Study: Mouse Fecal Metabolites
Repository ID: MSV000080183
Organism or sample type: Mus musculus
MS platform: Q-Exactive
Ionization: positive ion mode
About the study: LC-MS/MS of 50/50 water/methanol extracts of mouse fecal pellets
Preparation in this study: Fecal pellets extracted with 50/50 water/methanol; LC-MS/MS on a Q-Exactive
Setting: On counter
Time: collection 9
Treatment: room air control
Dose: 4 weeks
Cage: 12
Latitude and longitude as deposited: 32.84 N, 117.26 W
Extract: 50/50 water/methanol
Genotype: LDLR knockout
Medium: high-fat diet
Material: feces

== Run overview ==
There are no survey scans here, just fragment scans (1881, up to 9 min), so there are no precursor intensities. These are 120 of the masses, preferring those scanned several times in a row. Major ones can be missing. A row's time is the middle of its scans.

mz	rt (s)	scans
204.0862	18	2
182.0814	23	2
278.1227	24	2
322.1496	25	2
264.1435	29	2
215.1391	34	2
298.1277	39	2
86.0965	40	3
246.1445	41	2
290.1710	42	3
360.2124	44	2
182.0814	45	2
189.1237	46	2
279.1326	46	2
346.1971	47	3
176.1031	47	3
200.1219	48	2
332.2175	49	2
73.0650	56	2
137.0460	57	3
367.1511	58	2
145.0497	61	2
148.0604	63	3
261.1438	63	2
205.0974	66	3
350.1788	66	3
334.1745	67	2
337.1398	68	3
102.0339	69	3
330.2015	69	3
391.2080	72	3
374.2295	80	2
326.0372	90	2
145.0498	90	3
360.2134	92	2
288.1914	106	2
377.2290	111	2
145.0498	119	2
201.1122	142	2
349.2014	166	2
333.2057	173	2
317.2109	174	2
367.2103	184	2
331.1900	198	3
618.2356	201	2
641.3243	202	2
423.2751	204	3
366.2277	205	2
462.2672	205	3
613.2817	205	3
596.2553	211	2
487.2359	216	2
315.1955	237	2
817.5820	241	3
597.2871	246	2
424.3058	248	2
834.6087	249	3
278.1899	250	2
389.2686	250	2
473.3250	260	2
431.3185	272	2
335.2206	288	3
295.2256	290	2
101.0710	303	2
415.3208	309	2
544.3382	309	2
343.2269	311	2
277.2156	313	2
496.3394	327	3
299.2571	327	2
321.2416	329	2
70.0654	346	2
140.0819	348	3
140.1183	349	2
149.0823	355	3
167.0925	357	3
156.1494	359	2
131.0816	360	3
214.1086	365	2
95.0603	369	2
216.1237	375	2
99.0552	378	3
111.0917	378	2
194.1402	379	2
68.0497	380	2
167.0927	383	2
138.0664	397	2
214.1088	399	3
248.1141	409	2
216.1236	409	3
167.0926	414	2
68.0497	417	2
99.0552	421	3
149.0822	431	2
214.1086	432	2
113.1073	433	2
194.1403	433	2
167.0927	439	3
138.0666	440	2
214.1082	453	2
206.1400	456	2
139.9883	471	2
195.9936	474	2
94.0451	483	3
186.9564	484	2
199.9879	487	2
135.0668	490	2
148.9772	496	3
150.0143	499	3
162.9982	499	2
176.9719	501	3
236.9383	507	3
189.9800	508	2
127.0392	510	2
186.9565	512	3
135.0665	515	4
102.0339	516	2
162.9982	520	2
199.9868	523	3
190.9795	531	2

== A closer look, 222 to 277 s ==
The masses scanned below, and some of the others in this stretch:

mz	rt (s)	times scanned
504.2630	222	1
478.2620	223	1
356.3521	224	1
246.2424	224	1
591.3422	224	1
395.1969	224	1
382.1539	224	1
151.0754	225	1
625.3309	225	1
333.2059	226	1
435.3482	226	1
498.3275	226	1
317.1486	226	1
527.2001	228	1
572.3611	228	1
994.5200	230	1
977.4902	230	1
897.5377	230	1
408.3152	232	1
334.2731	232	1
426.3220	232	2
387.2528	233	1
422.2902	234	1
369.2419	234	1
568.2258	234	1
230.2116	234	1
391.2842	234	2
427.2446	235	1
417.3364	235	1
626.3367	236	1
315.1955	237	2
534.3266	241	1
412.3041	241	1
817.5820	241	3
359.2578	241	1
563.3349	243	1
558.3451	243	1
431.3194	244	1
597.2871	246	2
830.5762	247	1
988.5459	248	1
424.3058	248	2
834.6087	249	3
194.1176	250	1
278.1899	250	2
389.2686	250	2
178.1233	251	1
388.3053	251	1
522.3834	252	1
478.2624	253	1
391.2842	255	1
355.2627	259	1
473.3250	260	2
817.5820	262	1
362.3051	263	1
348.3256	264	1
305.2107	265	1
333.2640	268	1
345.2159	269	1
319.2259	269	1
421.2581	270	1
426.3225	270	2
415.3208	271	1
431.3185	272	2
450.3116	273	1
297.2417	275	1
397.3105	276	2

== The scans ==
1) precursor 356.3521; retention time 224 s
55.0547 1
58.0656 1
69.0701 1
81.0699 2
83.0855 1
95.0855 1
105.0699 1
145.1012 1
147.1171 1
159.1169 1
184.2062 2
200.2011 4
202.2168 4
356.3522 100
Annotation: Tentative composition C22H46NO2+.
Peak formulas, by exact mass:
  356.3522 C22H46NO2+ precursor
  202.2168 C12H28NO+ loss of C10H18O
  200.2011 C12H26NO+ loss of C10H20O
  184.2062 C12H26N+ loss of C10H20O2
  147.1171 C11H15+
  105.0699 C8H9+
  95.0855 C7H11+
  83.0855 C6H11+
  81.0699 C6H9+
  69.0701 C5H9+
  58.0656 C3H8N+
  55.0547 C4H7+

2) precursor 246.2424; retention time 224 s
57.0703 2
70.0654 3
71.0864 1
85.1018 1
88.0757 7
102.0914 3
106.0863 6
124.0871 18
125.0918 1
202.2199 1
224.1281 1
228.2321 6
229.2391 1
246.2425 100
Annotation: The ion is C14H32NO2+. Class: Fatty Acyls.
Peak formulas, by exact mass:
  246.2425 C14H32NO2+ precursor
  228.2321 C14H30NO+ loss of H2O
  71.0864 C5H11+ loss of C9H21NO2
  57.0703 C4H9+ loss of C10H23NO2

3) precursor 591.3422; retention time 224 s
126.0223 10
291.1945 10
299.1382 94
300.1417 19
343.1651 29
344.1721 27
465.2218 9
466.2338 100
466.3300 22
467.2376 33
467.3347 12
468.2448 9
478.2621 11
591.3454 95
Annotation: No annotation.

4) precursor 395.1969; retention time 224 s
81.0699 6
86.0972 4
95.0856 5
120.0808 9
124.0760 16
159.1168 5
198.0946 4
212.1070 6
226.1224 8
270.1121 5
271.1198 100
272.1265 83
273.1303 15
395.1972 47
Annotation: Tentative composition C23H27N2O4+.
Peak formulas, by exact mass:
  395.1972 C23H27N2O4+ precursor
  272.1265 C16H18NO3+ loss of C7H9NO
  271.1198 C16H17NO3+•
  270.1121 C16H16NO3+ loss of C7H11NO
  226.1224 C15H16NO+ loss of C8H11NO3
  212.1070 C14H14NO+ loss of C9H13NO3
  159.1168 C12H15+
  124.0760 C7H10NO+
  120.0808 C8H10N+
  95.0856 C7H11+
  81.0699 C6H9+

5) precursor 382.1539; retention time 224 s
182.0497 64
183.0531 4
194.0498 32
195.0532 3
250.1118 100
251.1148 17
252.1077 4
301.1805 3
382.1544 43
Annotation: Likely CSc1nc(NCC=C(C)C)c2ncn(C3OC(CO)C(O)C3O)c2n1 (C16H23N5O4S, [M+H]+). Class: Purine nucleosides.
Peak formulas, by exact mass:
  382.1544 C16H24N5O4S+ precursor
  250.1118 C11H16N5S+ (*n1cnc2c(NCC=C(C)C)nc(SC)nc21)
  194.0498 C7H8N5S+ loss of C9H16O4
  182.0497 C6H8N5S+
Chance of each structure for C16H23N5O4S [M+H]+:
  CSc1nc(NCC=C(C)C)c2ncn(C3OC(CO)C(O)C3O)c2n1 (75%)
  none of these (25%)

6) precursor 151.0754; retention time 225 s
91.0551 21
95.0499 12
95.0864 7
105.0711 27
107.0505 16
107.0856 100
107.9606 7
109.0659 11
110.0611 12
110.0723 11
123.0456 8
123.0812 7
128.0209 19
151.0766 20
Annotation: C9H11O2+; most likely C9H10O2 as [M+H]+. No structure assigned.
Peak formulas, by exact mass:
  151.0766 C9H11O2+ precursor
  123.0812 C8H11O+ loss of CO
  109.0659 C7H9O+ loss of C2H2O
  107.0856 C8H11+ loss of CO2
  105.0711 C8H9+ loss of CH2O2
  95.0864 C7H11+ loss of C2O2
  95.0499 C6H7O+ loss of C3H4O
  91.0551 C7H7+ loss of C2H4O2
Chance of each structure for C9H10O2 [M+H]+:
  3,4-Dimethylbenzoic acid, Cc1ccc(C(=O)O)cc1C (6%)
  3,5-dimethylbenzoic acid, Cc1cc(C)cc(C(=O)O)c1 (4%)
  2,4-dimethylbenzoic acid, Cc1ccc(C(=O)O)c(C)c1 (3%)
  none of these (87%)

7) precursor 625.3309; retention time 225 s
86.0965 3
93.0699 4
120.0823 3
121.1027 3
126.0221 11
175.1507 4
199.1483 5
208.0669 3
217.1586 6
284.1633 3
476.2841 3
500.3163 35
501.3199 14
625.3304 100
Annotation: Small ions: 93.0699 C7H9+, 86.0965 C5H12N+.

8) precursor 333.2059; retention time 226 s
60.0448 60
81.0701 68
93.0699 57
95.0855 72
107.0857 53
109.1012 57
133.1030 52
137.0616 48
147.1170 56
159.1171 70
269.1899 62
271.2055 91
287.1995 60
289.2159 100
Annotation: Losses from the precursor: CO2 to 289.2159, CH2O2 to 287.1995, CH2O2 + H2O to 269.1899. Small ions: 159.1171 C12H15+, 147.1170 C11H15+, 109.1012 C8H13+, 107.0857 C8H11+, 95.0855 C7H11+, 93.0699 C7H9+, 81.0701 C6H9+, 60.0448 C2H6NO+.

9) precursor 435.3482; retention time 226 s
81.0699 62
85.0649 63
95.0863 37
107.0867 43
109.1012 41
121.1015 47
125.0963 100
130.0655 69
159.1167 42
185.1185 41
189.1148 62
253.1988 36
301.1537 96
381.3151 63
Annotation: Losses from the precursor: 3 H2O to 381.3151. Small ions: 159.1167 C12H15+, 130.0655 C9H8N+, 121.1015 C9H13+, 109.1012 C8H13+, 107.0867 C8H11+, 95.0863 C7H11+, 81.0699 C6H9+. Possible markers: 130.0655 (indole methylene).

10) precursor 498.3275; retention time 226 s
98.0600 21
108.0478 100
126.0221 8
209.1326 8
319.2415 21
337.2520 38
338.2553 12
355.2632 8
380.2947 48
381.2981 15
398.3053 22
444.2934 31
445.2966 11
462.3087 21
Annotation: [M+H]+ of C27H47NO5S; best candidate, uncertain: CC(CCC(=O)NCCS(C)=O)C1CCC2C3C(O)CC4CC(O)CCC4(C)C3CC(O)C12C. Class: Steroids and steroid derivatives.
Peak formulas, by exact mass:
  444.2934 C27H42NO2S+ loss of 3 H2O
  398.3053 C26H40NO2+
  380.2947 C26H38NO+
  355.2632 C24H35O2+
  337.2520 C24H33O+
  319.2415 C24H31+
  209.1326 C16H17+
  126.0221 C2H8NO3S+
  108.0478 C3H10NOS+
  98.0600 C5H8NO+
Chance of each structure for C27H47NO5S [M+H]+:
  CC(CCC(=O)NCCS(C)=O)C1CCC2C3C(O)CC4CC(O)CCC4(C)C3CC(O)C12C (56%)
  none of these (44%)

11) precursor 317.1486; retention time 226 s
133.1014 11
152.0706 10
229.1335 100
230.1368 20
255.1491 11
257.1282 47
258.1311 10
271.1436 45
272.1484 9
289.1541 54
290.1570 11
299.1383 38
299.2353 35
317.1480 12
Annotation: The ion is C17H21N2O4+.
Peak formulas, by exact mass:
  317.1480 C17H21N2O4+ precursor
  299.1383 C17H19N2O3+ loss of H2O
  289.1541 C16H21N2O3+ loss of CO
  271.1436 C16H19N2O2+ loss of CH2O2
  257.1282 C15H17N2O2+ loss of C2H4O2
  255.1491 C16H19N2O+ loss of CH2O3
  229.1335 C14H17N2O+ loss of C3H4O3
  152.0706 C8H10NO2+ loss of C9H11NO2
  133.1014 C10H13+ loss of C7H8N2O4

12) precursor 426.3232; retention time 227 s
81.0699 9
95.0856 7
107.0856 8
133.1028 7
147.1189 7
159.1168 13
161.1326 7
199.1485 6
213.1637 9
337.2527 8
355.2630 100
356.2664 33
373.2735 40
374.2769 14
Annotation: [M+NH4]+ of C24H40O5: cholic acid, CC(CCC(=O)O)C1CCC2C3C(O)CC4CC(O)CCC4(C)C3CC(O)C12C, or an isomer much like it. Class: Steroids and steroid derivatives.
Peak formulas, by exact mass:
  373.2735 C24H37O3+ loss of 2 H2O + NH3
  355.2630 C24H35O2+
  337.2527 C24H33O+
  213.1637 C16H21+
  199.1485 C15H19+
  161.1326 C12H17+
  159.1168 C12H15+
  107.0856 C8H11+
  95.0856 C7H11+
  81.0699 C6H9+
Chance of each structure for C24H40O5 [M+NH4]+:
  cholic acid, CC(CCC(=O)O)C1CCC2C3C(O)CC4CC(O)CCC4(C)C3CC(O)C12C (45%)
  Muricholic acid, CC(CCC(=O)O)C1CCC2C3C(O)C(O)C4CC(O)CCC4(C)C3CCC12C (10%)
  CC(CCC(=O)O)C1C(O)CC2C3C(O)CC4CCCCC4(C)C3CC(O)C21C (7%)
  CC(CCC(=O)O)C1CC(O)C2C3CCC4CC(O)CCC4(C)C3C(O)CC12C (5%)
  1,3,12-Trihydroxycholan-24-oic acid, CC(CCC(=O)O)C1CCC2C3CCC4CC(O)CC(O)C4(C)C3CC(O)C12C (4%)
  none of these (29%)

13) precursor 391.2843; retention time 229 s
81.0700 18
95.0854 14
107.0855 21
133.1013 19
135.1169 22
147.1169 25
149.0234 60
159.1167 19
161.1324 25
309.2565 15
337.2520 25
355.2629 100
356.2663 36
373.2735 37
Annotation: The ion is C24H39O4+. Class: Steroids and steroid derivatives.
Peak formulas, by exact mass:
  373.2735 C24H37O3+ loss of H2O
  355.2629 C24H35O2+ loss of 2 H2O
  337.2520 C24H33O+ loss of 3 H2O
  309.2565 C23H33+
  161.1324 C12H17+
  159.1167 C12H15+
  149.0234 C8H5O3+
  147.1169 C11H15+
  135.1169 C10H15+
  133.1013 C10H13+
  107.0855 C8H11+
  95.0854 C7H11+
  81.0700 C6H9+

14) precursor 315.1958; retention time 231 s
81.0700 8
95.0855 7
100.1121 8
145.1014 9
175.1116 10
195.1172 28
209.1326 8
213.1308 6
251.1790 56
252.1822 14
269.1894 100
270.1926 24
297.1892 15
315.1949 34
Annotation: The ion is C20H27O3+. Class: Prenol lipids.
Peak formulas, by exact mass:
  315.1949 C20H27O3+ precursor
  269.1894 C19H25O+ loss of CH2O2
  251.1790 C19H23+ loss of CH2O2 + H2O
  209.1326 C16H17+ loss of C4H10O3
  195.1172 C15H15+ loss of C5H12O3
  175.1116 C12H15O+ loss of C8H12O2
  145.1014 C11H13+ loss of C9H14O3
  95.0855 C7H11+
  81.0700 C6H9+

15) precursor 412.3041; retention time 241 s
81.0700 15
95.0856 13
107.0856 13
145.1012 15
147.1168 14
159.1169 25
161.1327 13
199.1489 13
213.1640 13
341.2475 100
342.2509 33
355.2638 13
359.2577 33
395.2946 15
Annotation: [M+NH4]+ of C23H38O5; best candidate, uncertain: Norcholic acid, CC(CC(=O)O)C1CCC2C3C(O)CC4CC(O)CCC4(C)C3CC(O)C12C. Class: Steroids and steroid derivatives.
Peak formulas, by exact mass:
  359.2577 C23H35O3+ loss of 2 H2O + NH3
  341.2475 C23H33O2+
  213.1640 C16H21+
  199.1489 C15H19+
  161.1327 C12H17+
  159.1169 C12H15+
  147.1168 C11H15+
  145.1012 C11H13+
  107.0856 C8H11+
  95.0856 C7H11+
  81.0700 C6H9+
Chance of each structure for C23H38O5 [M+NH4]+:
  Norcholic acid, CC(CC(=O)O)C1CCC2C3C(O)CC4CC(O)CCC4(C)C3CC(O)C12C (51%)
  CC(CCC(=O)O)C1CCC2C1C(O)CC1C2C(O)CC2CC(O)CCC21C (8%)
  CC(CCC(=O)O)C1CCC2C3C(O)CC4CC(O)CCC4C3CC(O)C12C (5%)
  Noravicholic acid, CC(CC(=O)O)C1C(O)CC2C3C(O)CC4CC(O)CCC4(C)C3CCC21C (4%)
  CC(CCC(=O)O)C1C(O)CC2C1CCC1C2C(O)CC2CC(O)CCC21C (4%)
  none of these (28%)

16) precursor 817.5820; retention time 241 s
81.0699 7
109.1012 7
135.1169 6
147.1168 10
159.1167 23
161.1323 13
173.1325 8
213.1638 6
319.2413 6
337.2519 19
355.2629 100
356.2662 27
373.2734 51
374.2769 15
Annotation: The ion is C48H81O10+. Class: Steroids and steroid derivatives.
Peak formulas, by exact mass:
  373.2734 C24H37O3+
  355.2629 C24H35O2+
  337.2519 C24H33O+
  319.2413 C24H31+
  213.1638 C16H21+
  173.1325 C13H17+
  161.1323 C12H17+
  159.1167 C12H15+
  147.1168 C11H15+
  135.1169 C10H15+
  109.1012 C8H13+
  81.0699 C6H9+

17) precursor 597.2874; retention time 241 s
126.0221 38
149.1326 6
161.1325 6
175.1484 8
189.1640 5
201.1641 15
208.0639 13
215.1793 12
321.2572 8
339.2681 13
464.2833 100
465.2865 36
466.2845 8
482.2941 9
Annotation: [M+NH4]+ of C26H45NO9S2: Taurochenodeoxycholic acid 3-sulfate, CC(CCC(=O)NCCS(=O)(=O)O)C1CCC2C3C(O)CC4CC(OS(=O)(=O)O)CCC4(C)C3CCC12C, or an isomer much like it. Class: Steroids and steroid derivatives.
Peak formulas, by exact mass:
  482.2941 C23H48NO5S2+ loss of C3HNO4
  466.2845 C22H44NO7S+ loss of C4H5NO2S
  339.2681 C24H35O+
  215.1793 C16H23+
  208.0639 C7H14NO4S+
  201.1641 C15H21+
  189.1640 C14H21+
  175.1484 C13H19+
  161.1325 C12H17+
  149.1326 C11H17+
  126.0221 C2H8NO3S+
Chance of each structure for C26H45NO9S2 [M+NH4]+:
  Taurochenodeoxycholic acid 3-sulfate, CC(CCC(=O)NCCS(=O)(=O)O)C1CCC2C3C(O)CC4CC(OS(=O)(=O)O)CCC4(C)C3CCC12C (38%)
  Taurochenodeoxycholic acid 7-sulfate, CC(CCC(=O)NCCS(=O)(=O)O)C1CCC2C3C(OS(=O)(=O)O)CC4CC(O)CCC4(C)C3CCC12C (12%)
  taurodeoxycholic acid 3-sulfate, CC(CCC(=O)NCCS(=O)(=O)O)C1CCC2C3CCC4CC(OS(=O)(=O)O)CCC4(C)C3CC(O)C12C (9%)
  none of these (41%)

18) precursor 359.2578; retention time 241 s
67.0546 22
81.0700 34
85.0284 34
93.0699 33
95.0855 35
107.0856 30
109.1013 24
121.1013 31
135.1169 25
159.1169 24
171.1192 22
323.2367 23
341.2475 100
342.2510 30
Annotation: Comes out with scan 15, and together they fit one molecule, C23H38O5, as [M+NH4]+ there and [M+H-2H2O]+ here. The ion is then C23H35O3+.
Peak formulas, by exact mass:
  341.2475 C23H33O2+ loss of H2O
  323.2367 C23H31O+ loss of 2 H2O
  159.1169 C12H15+
  135.1169 C10H15+
  121.1013 C9H13+
  109.1013 C8H13+
  107.0856 C8H11+
  95.0855 C7H11+
  93.0699 C7H9+
  81.0700 C6H9+
  67.0546 C5H7+

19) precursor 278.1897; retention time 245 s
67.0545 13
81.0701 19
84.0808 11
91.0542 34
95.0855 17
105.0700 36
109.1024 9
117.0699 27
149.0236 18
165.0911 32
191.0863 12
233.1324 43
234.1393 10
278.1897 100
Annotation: The ion is C20H24N+. Class: Dibenzocycloheptenes.
Peak formulas, by exact mass:
  278.1897 C20H24N+ precursor
  234.1393 C18H18+•
  233.1324 C18H17+ loss of C2H7N
  191.0863 C15H11+ loss of C5H13N
  117.0699 C9H9+ loss of C11H15N
  109.1024 C8H13+ loss of C12H11N
  105.0700 C8H9+ loss of C12H15N
  95.0855 C7H11+ loss of C13H13N
  91.0542 C7H7+ loss of C13H17N
  84.0808 C5H10N+ loss of C15H14
  81.0701 C6H9+ loss of C14H15N
  67.0545 C5H7+

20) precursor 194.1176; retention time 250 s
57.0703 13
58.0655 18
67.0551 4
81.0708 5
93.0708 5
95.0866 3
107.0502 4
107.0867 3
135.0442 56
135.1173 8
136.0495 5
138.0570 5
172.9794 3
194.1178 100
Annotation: The ion is C11H16NO2+.
Peak formulas, by exact mass:
  194.1178 C11H16NO2+ precursor
  135.1173 C10H15+ loss of CHNO2
  135.0442 C8H7O2+ loss of C3H9N
  107.0867 C8H11+ loss of C3H5NO2
  107.0502 C7H7O+ loss of C4H9NO
  95.0866 C7H11+ loss of C4H5NO2
  93.0708 C7H9+ loss of C4H7NO2
  81.0708 C6H9+ loss of C5H7NO2
  67.0551 C5H7+ loss of C6H9NO2
  58.0655 C3H8N+ loss of C8H8O2
  57.0703 C4H9+ loss of C7H7NO2

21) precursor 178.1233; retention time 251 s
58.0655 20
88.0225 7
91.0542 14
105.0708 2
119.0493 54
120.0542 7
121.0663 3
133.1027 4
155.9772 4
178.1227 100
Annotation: The ion is C11H16NO+.
Peak formulas, by exact mass:
  178.1227 C11H16NO+ precursor
  119.0493 C8H7O+ loss of C3H9N
  91.0542 C7H7+ loss of C4H9NO
  58.0655 C3H8N+ loss of C8H8O
Chance of each structure for C11H16NO [M]+:
  (3-formylphenyl)methyl-trimethylazanium, C[N+](C)(C)Cc1cccc(C=O)c1 (28%)
  (2-formylphenyl)methyl-trimethylazanium, C[N+](C)(C)Cc1ccccc1C=O (27%)
  trimethyl(phenacyl)azanium, C[N+](C)(C)CC(=O)c1ccccc1 (16%)
  (4-formylphenyl)methyl-trimethylazanium, C[N+](C)(C)Cc1ccc(C=O)cc1 (4%)
  none of these (25%)

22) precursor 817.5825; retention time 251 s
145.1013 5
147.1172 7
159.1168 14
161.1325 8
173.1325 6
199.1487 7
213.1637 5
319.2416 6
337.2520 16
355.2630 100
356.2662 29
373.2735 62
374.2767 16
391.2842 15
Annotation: The ion is C48H81O10+. Class: Steroids and steroid derivatives.
Peak formulas, by exact mass:
  391.2842 C24H39O4+
  373.2735 C24H37O3+
  355.2630 C24H35O2+
  337.2520 C24H33O+
  319.2416 C24H31+
  213.1637 C16H21+
  199.1487 C15H19+
  173.1325 C13H17+
  161.1325 C12H17+
  159.1168 C12H15+
  147.1172 C11H15+
  145.1013 C11H13+

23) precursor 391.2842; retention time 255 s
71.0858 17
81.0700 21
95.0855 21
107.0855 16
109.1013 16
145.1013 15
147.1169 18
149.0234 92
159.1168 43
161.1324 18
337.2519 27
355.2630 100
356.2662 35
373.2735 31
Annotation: The ion is C24H39O4+. Class: Steroids and steroid derivatives.
Peak formulas, by exact mass:
  373.2735 C24H37O3+ loss of H2O
  355.2630 C24H35O2+ loss of 2 H2O
  337.2519 C24H33O+ loss of 3 H2O
  161.1324 C12H17+
  159.1168 C12H15+
  149.0234 C8H5O3+
  147.1169 C11H15+
  145.1013 C11H13+
  109.1013 C8H13+
  107.0855 C8H11+
  95.0855 C7H11+
  81.0700 C6H9+
  71.0858 C5H11+

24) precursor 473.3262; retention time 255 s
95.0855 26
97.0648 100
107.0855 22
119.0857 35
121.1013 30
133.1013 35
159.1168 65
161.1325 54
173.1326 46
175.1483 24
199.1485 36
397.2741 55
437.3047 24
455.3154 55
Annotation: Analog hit: Asiatic Acid | CC1CCC2(C(=O)O)CCC3(C)C(=CCC4C5(C)CC(O)C(O)C(C)(CO)C5CCC43C)C2C1C | [M+H-H2O]+ | delta +1.9793 | +O -CH2. That gives C29H45O5+. The scaffold is a hypothesis.
Peak formulas, by exact mass:
  455.3154 C29H43O4+ loss of H2O
  437.3047 C29H41O3+ loss of 2 H2O
  199.1485 C15H19+
  175.1483 C13H19+
  173.1326 C13H17+
  161.1325 C12H17+
  159.1168 C12H15+
  133.1013 C10H13+
  121.1013 C9H13+
  119.0857 C9H11+
  107.0855 C8H11+
  97.0648 C6H9O+
  95.0855 C7H11+

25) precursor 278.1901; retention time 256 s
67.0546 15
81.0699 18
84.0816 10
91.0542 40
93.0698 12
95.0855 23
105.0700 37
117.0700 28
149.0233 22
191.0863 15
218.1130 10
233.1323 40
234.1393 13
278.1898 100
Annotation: The ion is C20H24N+. Class: Dibenzocycloheptenes.
Peak formulas, by exact mass:
  278.1898 C20H24N+ precursor
  234.1393 C18H18+•
  233.1323 C18H17+ loss of C2H7N
  191.0863 C15H11+ loss of C5H13N
  117.0700 C9H9+ loss of C11H15N
  105.0700 C8H9+ loss of C12H15N
  95.0855 C7H11+ loss of C13H13N
  93.0698 C7H9+ loss of C13H15N
  91.0542 C7H7+ loss of C13H17N
  84.0816 C5H10N+ loss of C15H14
  81.0699 C6H9+ loss of C14H15N
  67.0546 C5H7+

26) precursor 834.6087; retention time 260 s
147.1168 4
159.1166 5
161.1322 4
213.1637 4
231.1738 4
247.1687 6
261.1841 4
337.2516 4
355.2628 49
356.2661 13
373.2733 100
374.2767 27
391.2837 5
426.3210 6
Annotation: The ion is C48H84NO10+.
Peak formulas, by exact mass:
  426.3210 C24H44NO5+
  391.2837 C24H39O4+
  373.2733 C24H37O3+
  355.2628 C24H35O2+
  337.2516 C24H33O+
  247.1687 C16H23O2+
  213.1637 C16H21+
  161.1322 C12H17+
  159.1166 C12H15+
  147.1168 C11H15+

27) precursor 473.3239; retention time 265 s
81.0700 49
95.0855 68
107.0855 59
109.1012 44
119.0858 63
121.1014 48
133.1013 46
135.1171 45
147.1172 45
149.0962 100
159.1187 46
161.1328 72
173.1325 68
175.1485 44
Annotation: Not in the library, but it fragments like ilexgeninA (CC1CCC2(C(=O)O)CCC3(C)C(=CCC4C5(C)CCC(O)C(C)(C(=O)O)C5CCC43C)C2C1(C)O) offset by -30.0106 = -CH2O. So [M+H]+ of C29H44O5. The link is tentative.
Peak formulas, by exact mass:
  175.1485 C13H19+
  173.1325 C13H17+
  161.1328 C12H17+
  147.1172 C11H15+
  135.1171 C10H15+
  133.1013 C10H13+
  121.1014 C9H13+
  119.0858 C9H11+
  109.1012 C8H13+
  107.0855 C8H11+
  95.0855 C7H11+
  81.0700 C6H9+

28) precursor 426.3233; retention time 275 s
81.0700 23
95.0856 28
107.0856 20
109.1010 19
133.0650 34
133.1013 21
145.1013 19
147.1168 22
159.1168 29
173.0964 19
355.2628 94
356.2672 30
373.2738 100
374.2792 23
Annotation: Tentative: cholic acid (C24H40O5, [M+NH4]+), CC(CCC(=O)O)C1CCC2C3C(O)CC4CC(O)CCC4(C)C3CC(O)C12C, or a close isomer. Belongs to Lipids and lipid-like molecules / Steroids and steroid derivatives.
Peak formulas, by exact mass:
  373.2738 C24H37O3+ loss of 2 H2O + NH3
  355.2628 C24H35O2+
  159.1168 C12H15+
  147.1168 C11H15+
  145.1013 C11H13+
  133.1013 C10H13+
  109.1010 C8H13+
  107.0856 C8H11+
  95.0856 C7H11+
  81.0700 C6H9+

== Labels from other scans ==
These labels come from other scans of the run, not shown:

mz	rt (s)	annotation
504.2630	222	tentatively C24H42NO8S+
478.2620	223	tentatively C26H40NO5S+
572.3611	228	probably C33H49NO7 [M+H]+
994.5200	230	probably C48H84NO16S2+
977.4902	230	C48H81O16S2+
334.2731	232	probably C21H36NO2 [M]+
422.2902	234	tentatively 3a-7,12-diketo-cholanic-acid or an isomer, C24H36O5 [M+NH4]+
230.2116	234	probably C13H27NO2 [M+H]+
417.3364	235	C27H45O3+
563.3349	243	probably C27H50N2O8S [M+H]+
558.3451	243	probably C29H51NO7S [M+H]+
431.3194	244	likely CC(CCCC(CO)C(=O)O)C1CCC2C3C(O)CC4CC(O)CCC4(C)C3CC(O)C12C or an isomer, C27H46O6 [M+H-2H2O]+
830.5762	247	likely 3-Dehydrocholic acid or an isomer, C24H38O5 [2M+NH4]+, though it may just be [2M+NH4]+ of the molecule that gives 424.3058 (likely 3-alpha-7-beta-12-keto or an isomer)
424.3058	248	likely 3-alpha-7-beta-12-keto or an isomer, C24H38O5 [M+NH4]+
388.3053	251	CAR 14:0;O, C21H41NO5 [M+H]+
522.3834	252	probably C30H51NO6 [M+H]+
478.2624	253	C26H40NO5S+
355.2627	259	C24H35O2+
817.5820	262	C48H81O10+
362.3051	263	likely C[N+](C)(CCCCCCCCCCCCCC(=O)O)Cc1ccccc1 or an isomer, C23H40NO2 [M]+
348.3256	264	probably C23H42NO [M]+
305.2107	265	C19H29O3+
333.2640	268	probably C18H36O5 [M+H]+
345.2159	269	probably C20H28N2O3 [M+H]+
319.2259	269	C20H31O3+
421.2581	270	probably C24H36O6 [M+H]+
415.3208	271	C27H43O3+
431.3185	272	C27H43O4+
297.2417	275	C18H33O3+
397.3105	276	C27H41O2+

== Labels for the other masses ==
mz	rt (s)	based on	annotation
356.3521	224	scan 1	tentatively C22H46NO2+
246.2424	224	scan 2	C14H32NO2+
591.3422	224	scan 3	no label
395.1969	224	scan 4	tentatively C23H27N2O4+
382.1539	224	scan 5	likely CSc1nc(NCC=C(C)C)c2ncn(C3OC(CO)C(O)C3O)c2n1, C16H23N5O4S [M+H]+
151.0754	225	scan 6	probably C9H10O2 [M+H]+
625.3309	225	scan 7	no label
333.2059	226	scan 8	no label
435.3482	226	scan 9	no label
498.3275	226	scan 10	tentatively CC(CCC(=O)NCCS(C)=O)C1CCC2C3C(O)CC4CC(O)CCC4(C)C3CC(O)C12C, C27H47NO5S [M+H]+
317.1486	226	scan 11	C17H21N2O4+
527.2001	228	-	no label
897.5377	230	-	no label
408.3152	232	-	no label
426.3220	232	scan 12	cholic acid or an isomer, C24H40O5 [M+NH4]+
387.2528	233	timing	probably [M+H-H2O]+ of the molecule that gives 422.2902 (tentatively 3a-7,12-diketo-cholanic-acid or an isomer)
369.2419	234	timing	probably [M+H-2H2O]+ of the molecule that gives 422.2902 (tentatively 3a-7,12-diketo-cholanic-acid or an isomer)
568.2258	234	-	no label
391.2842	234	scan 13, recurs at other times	C24H39O4+ (perhaps background, or a peak's tail)
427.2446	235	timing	probably [M+Na]+ of the molecule that gives 422.2902 (tentatively 3a-7,12-diketo-cholanic-acid or an isomer)
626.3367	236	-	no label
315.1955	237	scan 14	C20H27O3+
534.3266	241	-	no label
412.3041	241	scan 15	tentatively Norcholic acid, C23H38O5 [M+NH4]+
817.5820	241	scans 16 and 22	C48H81O10+
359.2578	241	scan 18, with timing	probably [M+H-2H2O]+ of the molecule that gives 412.3041 (tentatively Norcholic acid)
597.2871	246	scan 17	Taurochenodeoxycholic acid 3-sulfate or an isomer, C26H45NO9S2 [M+NH4]+
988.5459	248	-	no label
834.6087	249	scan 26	C48H84NO10+
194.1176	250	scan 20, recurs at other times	C11H16NO2+ (perhaps background, or a peak's tail)
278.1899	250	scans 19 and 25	C20H24N+
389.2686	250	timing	probably [M+H-H2O]+ of the molecule that gives 424.3058 (likely 3-alpha-7-beta-12-keto or an isomer)
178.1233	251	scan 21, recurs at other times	C11H16NO+ (perhaps background, or a peak's tail)
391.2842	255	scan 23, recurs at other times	C24H39O4+ (perhaps background, or a peak's tail)
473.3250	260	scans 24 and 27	probably C29H44O5 [M+H]+
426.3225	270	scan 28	tentatively cholic acid or an isomer, C24H40O5 [M+NH4]+
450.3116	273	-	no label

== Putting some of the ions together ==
- At 234 s, 4 masses probably come from one molecule, tentatively 3a-7,12-diketo-cholanic-acid or an isomer (C24H36O5): 422.2902 [M+NH4]+, 427.2446 [M+Na]+, 387.2528 [M+H-H2O]+ and 369.2419 [M+H-2H2O]+.
- At 241 s, 2 masses probably come from one molecule, tentatively Norcholic acid (C23H38O5): 412.3041 [M+NH4]+ and 359.2578 [M+H-2H2O]+.
- At 248 s, 2 masses probably come from one molecule, likely 3-alpha-7-beta-12-keto or an isomer (C24H38O5): 424.3058 [M+NH4]+ and 389.2686 [M+H-H2O]+.